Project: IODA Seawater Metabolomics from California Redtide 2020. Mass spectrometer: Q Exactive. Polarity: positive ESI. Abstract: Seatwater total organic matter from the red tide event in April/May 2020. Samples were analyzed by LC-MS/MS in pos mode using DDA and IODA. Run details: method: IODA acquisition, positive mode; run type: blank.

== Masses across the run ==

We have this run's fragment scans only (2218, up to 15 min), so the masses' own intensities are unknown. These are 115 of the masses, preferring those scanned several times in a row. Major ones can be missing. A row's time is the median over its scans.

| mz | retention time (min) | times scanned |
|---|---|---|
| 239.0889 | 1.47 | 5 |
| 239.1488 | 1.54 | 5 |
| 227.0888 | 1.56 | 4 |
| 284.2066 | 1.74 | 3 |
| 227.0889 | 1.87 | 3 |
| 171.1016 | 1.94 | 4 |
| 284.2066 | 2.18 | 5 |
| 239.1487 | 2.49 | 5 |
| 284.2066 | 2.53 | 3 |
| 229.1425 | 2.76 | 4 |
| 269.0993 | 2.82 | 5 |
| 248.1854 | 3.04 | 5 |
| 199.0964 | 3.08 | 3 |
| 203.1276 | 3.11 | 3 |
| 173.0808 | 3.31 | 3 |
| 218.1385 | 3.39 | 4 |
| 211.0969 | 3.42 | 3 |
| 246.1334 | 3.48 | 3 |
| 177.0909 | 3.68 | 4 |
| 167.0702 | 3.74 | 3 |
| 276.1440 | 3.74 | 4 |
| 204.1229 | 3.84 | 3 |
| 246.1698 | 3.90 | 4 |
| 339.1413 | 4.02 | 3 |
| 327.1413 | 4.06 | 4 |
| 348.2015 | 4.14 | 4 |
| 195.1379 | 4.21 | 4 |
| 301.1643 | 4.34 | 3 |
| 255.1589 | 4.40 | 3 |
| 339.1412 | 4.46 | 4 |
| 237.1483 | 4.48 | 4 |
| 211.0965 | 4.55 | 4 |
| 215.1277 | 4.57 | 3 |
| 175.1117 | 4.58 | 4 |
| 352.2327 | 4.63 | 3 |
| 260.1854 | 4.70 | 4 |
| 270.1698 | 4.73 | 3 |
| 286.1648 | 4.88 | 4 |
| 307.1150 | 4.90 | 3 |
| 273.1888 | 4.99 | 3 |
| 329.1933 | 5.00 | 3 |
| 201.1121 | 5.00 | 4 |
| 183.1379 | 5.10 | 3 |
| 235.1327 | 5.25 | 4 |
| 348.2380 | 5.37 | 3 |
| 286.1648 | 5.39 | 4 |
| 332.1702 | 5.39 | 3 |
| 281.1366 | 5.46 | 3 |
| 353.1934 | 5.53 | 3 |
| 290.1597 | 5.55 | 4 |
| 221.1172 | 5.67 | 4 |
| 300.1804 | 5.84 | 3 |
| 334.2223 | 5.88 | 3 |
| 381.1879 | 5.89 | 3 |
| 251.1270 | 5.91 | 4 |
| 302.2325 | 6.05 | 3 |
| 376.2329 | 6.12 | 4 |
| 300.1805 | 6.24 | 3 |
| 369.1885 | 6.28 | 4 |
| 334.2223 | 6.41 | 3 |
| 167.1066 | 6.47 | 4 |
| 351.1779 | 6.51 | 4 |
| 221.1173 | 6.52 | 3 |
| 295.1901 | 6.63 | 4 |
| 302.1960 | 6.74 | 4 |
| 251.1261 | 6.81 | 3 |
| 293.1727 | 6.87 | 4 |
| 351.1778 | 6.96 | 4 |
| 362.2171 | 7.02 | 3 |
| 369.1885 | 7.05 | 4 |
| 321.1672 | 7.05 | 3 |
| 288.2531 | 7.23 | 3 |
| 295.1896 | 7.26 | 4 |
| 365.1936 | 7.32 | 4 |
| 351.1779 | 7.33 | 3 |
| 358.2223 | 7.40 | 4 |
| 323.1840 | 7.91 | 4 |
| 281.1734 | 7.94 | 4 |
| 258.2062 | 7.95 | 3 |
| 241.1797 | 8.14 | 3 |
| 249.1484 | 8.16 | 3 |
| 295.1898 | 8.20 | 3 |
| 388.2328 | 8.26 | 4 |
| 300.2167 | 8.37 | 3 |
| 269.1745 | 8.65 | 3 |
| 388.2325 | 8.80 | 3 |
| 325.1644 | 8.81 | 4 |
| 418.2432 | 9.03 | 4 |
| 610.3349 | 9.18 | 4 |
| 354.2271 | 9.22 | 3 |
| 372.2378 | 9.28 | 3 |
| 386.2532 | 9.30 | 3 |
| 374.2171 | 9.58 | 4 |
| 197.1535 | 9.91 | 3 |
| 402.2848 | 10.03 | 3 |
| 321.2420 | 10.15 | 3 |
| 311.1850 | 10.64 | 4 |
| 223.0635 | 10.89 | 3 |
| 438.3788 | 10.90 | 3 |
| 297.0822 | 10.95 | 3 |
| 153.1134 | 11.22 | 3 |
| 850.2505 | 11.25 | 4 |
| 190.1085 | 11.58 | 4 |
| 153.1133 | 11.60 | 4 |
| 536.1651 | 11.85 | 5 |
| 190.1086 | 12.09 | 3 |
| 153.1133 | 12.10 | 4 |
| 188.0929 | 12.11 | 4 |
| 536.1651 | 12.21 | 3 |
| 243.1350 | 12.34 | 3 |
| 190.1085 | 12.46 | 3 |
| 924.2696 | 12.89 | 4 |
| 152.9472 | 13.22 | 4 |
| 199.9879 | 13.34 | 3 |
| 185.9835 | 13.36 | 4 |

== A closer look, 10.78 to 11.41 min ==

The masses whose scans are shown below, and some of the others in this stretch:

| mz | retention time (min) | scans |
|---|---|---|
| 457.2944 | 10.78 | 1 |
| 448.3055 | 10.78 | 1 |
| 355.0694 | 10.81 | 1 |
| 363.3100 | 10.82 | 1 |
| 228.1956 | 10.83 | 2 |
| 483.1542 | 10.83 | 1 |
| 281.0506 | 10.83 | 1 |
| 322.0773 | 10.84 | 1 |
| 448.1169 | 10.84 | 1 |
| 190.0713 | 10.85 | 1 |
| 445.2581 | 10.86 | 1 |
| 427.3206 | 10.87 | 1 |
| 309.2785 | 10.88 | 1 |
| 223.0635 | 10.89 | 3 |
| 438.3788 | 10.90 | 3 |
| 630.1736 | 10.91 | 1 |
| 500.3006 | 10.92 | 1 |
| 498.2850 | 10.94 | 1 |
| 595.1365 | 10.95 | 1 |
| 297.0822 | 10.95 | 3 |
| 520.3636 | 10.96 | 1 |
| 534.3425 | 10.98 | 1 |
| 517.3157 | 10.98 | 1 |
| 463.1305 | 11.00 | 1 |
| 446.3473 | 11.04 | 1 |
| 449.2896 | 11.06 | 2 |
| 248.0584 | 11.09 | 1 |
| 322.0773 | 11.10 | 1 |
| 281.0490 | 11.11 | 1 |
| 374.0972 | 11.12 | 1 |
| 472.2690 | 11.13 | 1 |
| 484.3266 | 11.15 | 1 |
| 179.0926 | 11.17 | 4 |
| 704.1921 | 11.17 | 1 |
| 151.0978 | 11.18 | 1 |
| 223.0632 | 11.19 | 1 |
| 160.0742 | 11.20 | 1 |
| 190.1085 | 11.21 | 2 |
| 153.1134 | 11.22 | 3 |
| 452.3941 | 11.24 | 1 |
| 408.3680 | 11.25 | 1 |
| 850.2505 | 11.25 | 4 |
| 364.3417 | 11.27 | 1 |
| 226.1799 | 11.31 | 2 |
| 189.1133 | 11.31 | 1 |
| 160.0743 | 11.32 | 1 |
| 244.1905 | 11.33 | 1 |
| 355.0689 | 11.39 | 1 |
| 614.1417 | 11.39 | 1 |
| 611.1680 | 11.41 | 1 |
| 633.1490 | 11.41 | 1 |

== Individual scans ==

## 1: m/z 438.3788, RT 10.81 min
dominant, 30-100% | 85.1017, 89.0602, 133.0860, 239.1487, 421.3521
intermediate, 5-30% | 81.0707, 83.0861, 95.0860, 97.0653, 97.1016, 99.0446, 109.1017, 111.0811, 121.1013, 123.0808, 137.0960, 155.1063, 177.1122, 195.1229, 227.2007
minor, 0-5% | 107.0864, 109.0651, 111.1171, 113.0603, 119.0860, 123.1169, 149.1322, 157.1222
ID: C23H52NO6+; most likely C23H48O6 as [M+NH4]+. No structure assigned. Class: Organooxygen compounds.
Assigned peaks:
421.3521: C23H49O6+
239.1487: C10H23O6+
227.2007: C14H27O2+
195.1229: C8H19O5+
157.1222: C9H17O2+
155.1063: C9H15O2+
149.1322: C11H17+
119.0860: C9H11+
113.0603: C6H9O2+
111.1171: C8H15+
111.0811: C7H11O+
109.1017: C8H13+
109.0651: C7H9O+
107.0864: C8H11+
99.0446: C5H7O2+
97.1016: C7H13+
97.0653: C6H9O+
95.0860: C7H11+
85.1017: C6H13+
83.0861: C6H11+
81.0707: C6H9+

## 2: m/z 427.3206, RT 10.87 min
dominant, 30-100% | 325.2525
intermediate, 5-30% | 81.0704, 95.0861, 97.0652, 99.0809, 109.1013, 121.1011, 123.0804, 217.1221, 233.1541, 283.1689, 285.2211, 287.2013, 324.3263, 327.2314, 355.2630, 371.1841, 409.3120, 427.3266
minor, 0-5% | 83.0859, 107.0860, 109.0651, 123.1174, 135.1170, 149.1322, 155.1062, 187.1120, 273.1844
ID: Ion formula C28H43O3+; adduct and structure open.
Assigned peaks:
427.3266: precursor
409.3120: C28H41O2+
355.2630: C24H35O2+
327.2314: C22H31O2+
325.2525: C23H33O+
287.2013: C19H27O2+
285.2211: C20H29O+
283.1689: C19H23O2+
233.1541: C15H21O2+
217.1221: C14H17O2+
155.1062: C9H15O2+
149.1322: C11H17+
135.1170: C10H15+
109.1013: C8H13+
109.0651: C7H9O+
107.0860: C8H11+
99.0809: C6H11O+
97.0652: C6H9O+
95.0861: C7H11+
83.0859: C6H11+
81.0704: C6H9+

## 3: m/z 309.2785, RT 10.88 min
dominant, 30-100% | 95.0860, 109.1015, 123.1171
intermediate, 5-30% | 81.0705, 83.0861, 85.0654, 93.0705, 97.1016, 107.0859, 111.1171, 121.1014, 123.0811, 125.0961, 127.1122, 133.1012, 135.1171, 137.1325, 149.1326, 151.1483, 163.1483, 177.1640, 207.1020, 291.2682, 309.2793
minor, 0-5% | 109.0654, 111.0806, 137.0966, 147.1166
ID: C20H37O2+; most likely C20H36O2 as [M+H]+. No structure assigned.
Assigned peaks:
309.2793: precursor
291.2682: C20H35O+
177.1640: C13H21+
163.1483: C12H19+
151.1483: C11H19+
149.1326: C11H17+
137.1325: C10H17+
135.1171: C10H15+
133.1012: C10H13+
127.1122: C8H15O+
125.0961: C8H13O+
123.1171: C9H15+
111.1171: C8H15+
111.0806: C7H11O+
109.1015: C8H13+
109.0654: C7H9O+
107.0859: C8H11+
97.1016: C7H13+
95.0860: C7H11+
93.0705: C7H9+
85.0654: C5H9O+
83.0861: C6H11+
81.0705: C6H9+

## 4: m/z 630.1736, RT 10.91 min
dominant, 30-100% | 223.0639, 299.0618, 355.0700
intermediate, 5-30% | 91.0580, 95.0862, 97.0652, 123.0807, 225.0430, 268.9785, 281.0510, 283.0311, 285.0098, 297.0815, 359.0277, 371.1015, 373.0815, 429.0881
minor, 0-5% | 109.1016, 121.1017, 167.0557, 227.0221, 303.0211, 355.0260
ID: Small ions: 97.0652 C6H9O+, 95.0862 C7H11+.

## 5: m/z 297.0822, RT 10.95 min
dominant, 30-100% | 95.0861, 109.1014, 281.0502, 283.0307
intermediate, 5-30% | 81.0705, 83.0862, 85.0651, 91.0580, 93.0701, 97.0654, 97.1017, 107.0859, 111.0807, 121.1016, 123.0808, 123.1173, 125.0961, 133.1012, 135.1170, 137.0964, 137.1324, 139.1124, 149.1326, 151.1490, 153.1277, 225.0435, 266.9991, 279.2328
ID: Likely metal adduct ion. A better scan would help confirm this.

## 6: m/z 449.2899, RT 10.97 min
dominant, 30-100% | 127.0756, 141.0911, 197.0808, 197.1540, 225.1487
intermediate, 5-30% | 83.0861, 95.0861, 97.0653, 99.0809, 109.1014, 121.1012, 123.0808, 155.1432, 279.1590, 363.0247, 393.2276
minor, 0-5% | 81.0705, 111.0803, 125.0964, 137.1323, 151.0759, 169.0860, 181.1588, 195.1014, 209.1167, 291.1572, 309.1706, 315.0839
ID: Ion formula C26H41O6+; adduct and structure open.
Assigned peaks:
393.2276: C22H33O6+
279.1590: C16H23O4+
225.1487: C13H21O3+
197.1540: C12H21O2+
197.0808: C10H13O4+
195.1014: C11H15O3+
181.1588: C12H21O+
169.0860: C9H13O3+
155.1432: C10H19O+
151.0759: C9H11O2+
141.0911: C8H13O2+
137.1323: C10H17+
127.0756: C7H11O2+
109.1014: C8H13+
99.0809: C6H11O+
97.0653: C6H9O+
95.0861: C7H11+
83.0861: C6H11+
81.0705: C6H9+

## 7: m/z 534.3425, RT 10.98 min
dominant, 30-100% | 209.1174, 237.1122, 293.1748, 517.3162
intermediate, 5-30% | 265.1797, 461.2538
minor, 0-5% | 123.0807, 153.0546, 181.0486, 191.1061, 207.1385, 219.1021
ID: C30H48NO7+; most likely C30H44O7 as [M+NH4]+. No structure assigned.
Assigned peaks:
517.3162: C30H45O7+
461.2538: C26H37O7+
293.1748: C17H25O4+
265.1797: C16H25O3+
237.1122: C13H17O4+
209.1174: C12H17O3+

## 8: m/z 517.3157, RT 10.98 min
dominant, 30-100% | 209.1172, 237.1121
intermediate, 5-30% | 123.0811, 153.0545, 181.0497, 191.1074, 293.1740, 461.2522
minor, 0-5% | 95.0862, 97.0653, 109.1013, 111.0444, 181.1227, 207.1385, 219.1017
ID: Comes out with scan 7, and together they fit one molecule, C30H44O7, as [M+NH4]+ there and [M+H]+ here. The ion is then C30H45O7+.
Assigned peaks:
237.1121: C13H17O4+
219.1017: C13H15O3+
209.1172: C12H17O3+
191.1074: C12H15O2+
181.0497: C9H9O4+
153.0545: C8H9O3+
111.0444: C6H7O2+
97.0653: C6H9O+

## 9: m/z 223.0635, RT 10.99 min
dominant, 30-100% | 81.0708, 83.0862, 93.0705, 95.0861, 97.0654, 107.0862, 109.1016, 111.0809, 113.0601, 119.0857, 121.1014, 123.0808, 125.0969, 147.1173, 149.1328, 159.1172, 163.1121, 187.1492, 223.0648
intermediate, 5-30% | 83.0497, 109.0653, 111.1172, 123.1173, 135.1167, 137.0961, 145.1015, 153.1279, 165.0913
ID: Small ions: 125.0969 C8H13O+, 119.0857 C9H11+, 113.0601 C6H9O2+, 111.0809 C7H11O+, 109.0653 C7H9O+, 107.0862 C8H11+, 97.0654 C6H9O+, 95.0861 C7H11+, 93.0705 C7H9+, 83.0862 C6H11+, 83.0497 C5H7O+, 81.0708 C6H9+.

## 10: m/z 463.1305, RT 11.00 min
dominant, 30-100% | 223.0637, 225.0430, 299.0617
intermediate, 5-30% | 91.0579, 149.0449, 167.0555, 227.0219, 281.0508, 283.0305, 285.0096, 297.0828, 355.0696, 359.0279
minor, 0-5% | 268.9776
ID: [M+H-2H2O]+ of C23H25F3N2O5S; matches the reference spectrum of O(c1ccc(N2CC(C)N(S(=O)(=O)c3cccc4c3CC(C(=O)O)C4)C(C)C2)cc1)C(F)(F)F.
Assigned peaks:
355.0696: C19H10F3N2O2+
299.0617: C16H13NO3S+•
283.0305: C15H9NO3S+•
281.0508: C16H11NO2S+•
91.0579: C4H11S+

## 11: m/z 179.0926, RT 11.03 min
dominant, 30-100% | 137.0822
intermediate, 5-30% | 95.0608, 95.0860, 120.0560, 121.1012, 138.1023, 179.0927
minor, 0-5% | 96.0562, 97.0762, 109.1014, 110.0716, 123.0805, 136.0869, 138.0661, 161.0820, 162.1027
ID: C8H11N4O+; most likely C8H10N4O as [M+H]+. No structure assigned.
Assigned peaks:
179.0927: precursor
137.0822: C6H9N4+
136.0869: C7H10N3+
120.0560: C6H6N3+
110.0716: C5H8N3+
95.0608: C5H7N2+

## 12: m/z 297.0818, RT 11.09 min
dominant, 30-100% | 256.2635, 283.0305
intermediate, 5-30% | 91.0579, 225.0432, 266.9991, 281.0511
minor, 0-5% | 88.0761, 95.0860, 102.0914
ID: Likely metal adduct ion.

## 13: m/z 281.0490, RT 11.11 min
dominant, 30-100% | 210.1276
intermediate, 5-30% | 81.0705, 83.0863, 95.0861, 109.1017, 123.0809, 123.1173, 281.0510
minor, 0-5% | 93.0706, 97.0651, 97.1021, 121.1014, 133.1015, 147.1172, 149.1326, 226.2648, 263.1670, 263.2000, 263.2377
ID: Small ions: 95.0861 C7H11+, 81.0705 C6H9+.

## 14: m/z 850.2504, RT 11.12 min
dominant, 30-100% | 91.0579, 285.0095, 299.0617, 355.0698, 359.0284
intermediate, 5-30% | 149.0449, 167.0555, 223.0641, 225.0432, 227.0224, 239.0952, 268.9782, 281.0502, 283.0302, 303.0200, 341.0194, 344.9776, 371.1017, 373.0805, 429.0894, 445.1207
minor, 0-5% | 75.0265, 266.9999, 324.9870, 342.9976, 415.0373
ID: Likely siloxane background ion.

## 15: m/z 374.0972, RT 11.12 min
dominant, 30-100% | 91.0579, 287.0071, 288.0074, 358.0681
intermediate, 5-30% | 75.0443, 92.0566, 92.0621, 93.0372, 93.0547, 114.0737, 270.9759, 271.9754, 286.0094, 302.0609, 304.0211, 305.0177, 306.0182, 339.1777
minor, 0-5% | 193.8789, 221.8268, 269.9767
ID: Small ions: 93.0547 C3H9O3+, 75.0443 C3H7O2+.

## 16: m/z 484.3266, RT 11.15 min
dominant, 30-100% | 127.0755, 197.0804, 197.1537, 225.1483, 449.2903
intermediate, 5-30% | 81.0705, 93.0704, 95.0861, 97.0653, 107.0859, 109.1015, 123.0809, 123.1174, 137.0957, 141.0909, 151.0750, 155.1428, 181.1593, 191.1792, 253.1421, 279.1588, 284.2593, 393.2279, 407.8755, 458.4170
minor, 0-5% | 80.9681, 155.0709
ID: Tentative composition C26H46NO7+.
Assigned peaks:
449.2903: C26H41O6+
284.2593: C17H34NO2+
279.1588: C16H23O4+
225.1483: C13H21O3+
197.1537: C12H21O2+
191.1792: C14H23+
181.1593: C12H21O+
155.1428: C10H19O+
155.0709: C8H11O3+
151.0750: C9H11O2+
141.0909: C8H13O2+
127.0755: C7H11O2+
123.1174: C9H15+
109.1015: C8H13+
107.0859: C8H11+
97.0653: C6H9O+
95.0861: C7H11+
93.0704: C7H9+
81.0705: C6H9+

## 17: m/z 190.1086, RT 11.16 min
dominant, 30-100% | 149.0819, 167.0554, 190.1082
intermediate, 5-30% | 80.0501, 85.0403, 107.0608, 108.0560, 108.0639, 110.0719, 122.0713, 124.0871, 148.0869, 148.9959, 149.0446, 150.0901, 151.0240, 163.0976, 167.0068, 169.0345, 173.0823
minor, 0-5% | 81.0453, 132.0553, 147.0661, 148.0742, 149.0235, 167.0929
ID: Tentative composition C9H12N5+.
Assigned peaks:
190.1082: precursor
173.0823: C9H9N4+
163.0976: C8H11N4+
149.0819: C7H9N4+
148.0869: C8H10N3+
124.0871: C6H10N3+
122.0713: C6H8N3+
110.0719: C5H8N3+
108.0560: C5H6N3+
107.0608: C6H7N2+
80.0501: C5H6N+

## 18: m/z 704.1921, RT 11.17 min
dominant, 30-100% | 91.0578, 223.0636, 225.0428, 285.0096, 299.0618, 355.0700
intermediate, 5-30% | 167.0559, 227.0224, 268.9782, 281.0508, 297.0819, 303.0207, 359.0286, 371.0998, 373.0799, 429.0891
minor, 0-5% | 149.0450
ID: Likely siloxane background ion.

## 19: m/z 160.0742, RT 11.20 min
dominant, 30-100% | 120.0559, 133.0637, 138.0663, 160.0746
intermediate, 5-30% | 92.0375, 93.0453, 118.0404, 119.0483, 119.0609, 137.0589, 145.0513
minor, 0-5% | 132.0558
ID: Precursor loses HCN to 133.0637. Small ions: 145.0513 C7H5N4+, 120.0559 C6H6N3+, 119.0609 C7H7N2+, 118.0404 C6H4N3+, 93.0453 C5H5N2+.

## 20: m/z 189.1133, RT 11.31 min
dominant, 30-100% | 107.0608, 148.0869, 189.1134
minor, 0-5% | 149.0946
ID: Ion formula C10H13N4+; adduct and structure open.
Assigned peaks:
189.1134: precursor
148.0869: C8H10N3+
107.0608: C6H7N2+

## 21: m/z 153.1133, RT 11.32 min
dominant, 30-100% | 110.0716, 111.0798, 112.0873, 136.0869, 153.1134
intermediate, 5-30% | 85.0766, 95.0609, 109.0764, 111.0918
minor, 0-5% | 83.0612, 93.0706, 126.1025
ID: Ion formula C7H13N4+; adduct and structure open.
Assigned peaks:
153.1134: precursor
136.0869: C7H10N3+
126.1025: C6H12N3+
112.0873: C5H10N3+
111.0918: C6H11N2+
110.0716: C5H8N3+
109.0764: C6H9N2+
95.0609: C5H7N2+
85.0766: C4H9N2+
83.0612: C4H7N2+

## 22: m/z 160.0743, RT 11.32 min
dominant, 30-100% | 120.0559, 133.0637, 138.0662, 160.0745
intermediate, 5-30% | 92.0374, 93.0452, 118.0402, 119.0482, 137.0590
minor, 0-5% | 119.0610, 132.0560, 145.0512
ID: Precursor loses HCN to 133.0637. Small ions: 120.0559 C6H6N3+, 118.0402 C6H4N3+, 93.0452 C5H5N2+.

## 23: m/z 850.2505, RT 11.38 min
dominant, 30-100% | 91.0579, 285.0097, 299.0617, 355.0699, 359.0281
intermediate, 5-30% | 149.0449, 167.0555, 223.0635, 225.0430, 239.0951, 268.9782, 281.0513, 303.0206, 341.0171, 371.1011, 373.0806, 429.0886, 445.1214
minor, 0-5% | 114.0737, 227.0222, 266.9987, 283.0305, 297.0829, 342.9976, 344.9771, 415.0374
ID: Likely siloxane background ion.

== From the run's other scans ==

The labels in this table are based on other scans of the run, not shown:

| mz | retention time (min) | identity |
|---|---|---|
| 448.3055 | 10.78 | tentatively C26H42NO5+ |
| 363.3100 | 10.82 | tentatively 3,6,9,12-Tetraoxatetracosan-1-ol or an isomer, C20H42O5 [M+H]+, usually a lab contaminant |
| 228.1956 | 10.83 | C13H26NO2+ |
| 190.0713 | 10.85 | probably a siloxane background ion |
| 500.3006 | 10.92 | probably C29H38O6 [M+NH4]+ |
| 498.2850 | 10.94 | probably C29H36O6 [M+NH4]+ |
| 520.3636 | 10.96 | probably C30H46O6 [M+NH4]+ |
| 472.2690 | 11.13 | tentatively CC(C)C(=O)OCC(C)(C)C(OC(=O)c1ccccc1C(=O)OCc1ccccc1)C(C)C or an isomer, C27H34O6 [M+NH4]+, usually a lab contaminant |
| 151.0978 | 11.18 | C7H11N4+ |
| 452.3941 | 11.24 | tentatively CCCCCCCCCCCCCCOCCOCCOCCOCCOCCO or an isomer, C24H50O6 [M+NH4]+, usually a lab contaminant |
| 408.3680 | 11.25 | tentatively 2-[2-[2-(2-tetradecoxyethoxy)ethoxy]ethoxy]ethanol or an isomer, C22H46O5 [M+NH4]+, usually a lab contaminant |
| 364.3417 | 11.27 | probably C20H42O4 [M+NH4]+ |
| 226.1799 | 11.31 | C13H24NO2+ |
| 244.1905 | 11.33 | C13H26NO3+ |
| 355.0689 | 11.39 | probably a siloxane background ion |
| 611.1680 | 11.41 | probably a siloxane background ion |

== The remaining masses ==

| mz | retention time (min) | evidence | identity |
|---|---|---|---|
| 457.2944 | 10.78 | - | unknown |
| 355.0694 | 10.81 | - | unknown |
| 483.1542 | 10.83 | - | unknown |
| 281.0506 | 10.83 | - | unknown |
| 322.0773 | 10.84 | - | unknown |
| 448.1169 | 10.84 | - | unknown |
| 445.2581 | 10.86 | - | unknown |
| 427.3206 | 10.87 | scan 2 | C28H43O3+ |
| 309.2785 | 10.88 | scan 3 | probably C20H36O2 [M+H]+ |
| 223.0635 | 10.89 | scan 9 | unknown |
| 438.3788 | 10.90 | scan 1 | probably C23H48O6 [M+NH4]+ |
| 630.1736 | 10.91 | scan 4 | unknown |
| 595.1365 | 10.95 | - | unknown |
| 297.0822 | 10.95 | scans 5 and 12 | probably a metal adduct ion |
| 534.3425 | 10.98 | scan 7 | probably C30H44O7 [M+NH4]+ |
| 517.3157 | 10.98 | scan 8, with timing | probably [M+H]+ of the molecule that gives 534.3425 (C30H44O7) |
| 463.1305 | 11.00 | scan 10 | putatively CC1CN(c2ccc(OC(F)(F)F)cc2)CC(C)N1S(=O)(=O)c1cccc2c1CC(C(=O)O)C2, C23H25F3N2O5S [M+H-2H2O]+ |
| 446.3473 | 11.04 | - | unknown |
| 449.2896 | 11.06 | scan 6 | C26H41O6+ |
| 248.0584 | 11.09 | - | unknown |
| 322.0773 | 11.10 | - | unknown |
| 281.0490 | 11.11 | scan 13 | unknown |
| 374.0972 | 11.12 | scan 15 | unknown |
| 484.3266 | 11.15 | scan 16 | tentatively C26H46NO7+ |
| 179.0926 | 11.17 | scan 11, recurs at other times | probably C8H10N4O [M+H]+ (perhaps background, or a peak's tail) |
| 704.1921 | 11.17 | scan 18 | probably a siloxane background ion |
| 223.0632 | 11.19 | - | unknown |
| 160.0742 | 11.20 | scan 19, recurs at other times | unknown (perhaps background, or a peak's tail) |
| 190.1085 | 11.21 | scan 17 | tentatively C9H12N5+ |
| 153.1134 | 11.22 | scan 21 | C7H13N4+ |
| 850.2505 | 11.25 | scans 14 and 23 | probably a siloxane background ion |
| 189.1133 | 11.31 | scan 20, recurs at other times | C10H13N4+ (perhaps background, or a peak's tail) |
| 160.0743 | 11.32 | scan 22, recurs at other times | unknown (perhaps background, or a peak's tail) |
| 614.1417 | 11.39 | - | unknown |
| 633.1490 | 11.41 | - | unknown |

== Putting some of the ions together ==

- At 10.98 min, 2 masses probably come from one molecule, C30H44O7: 534.3425 [M+NH4]+ and 517.3157 [M+H]+.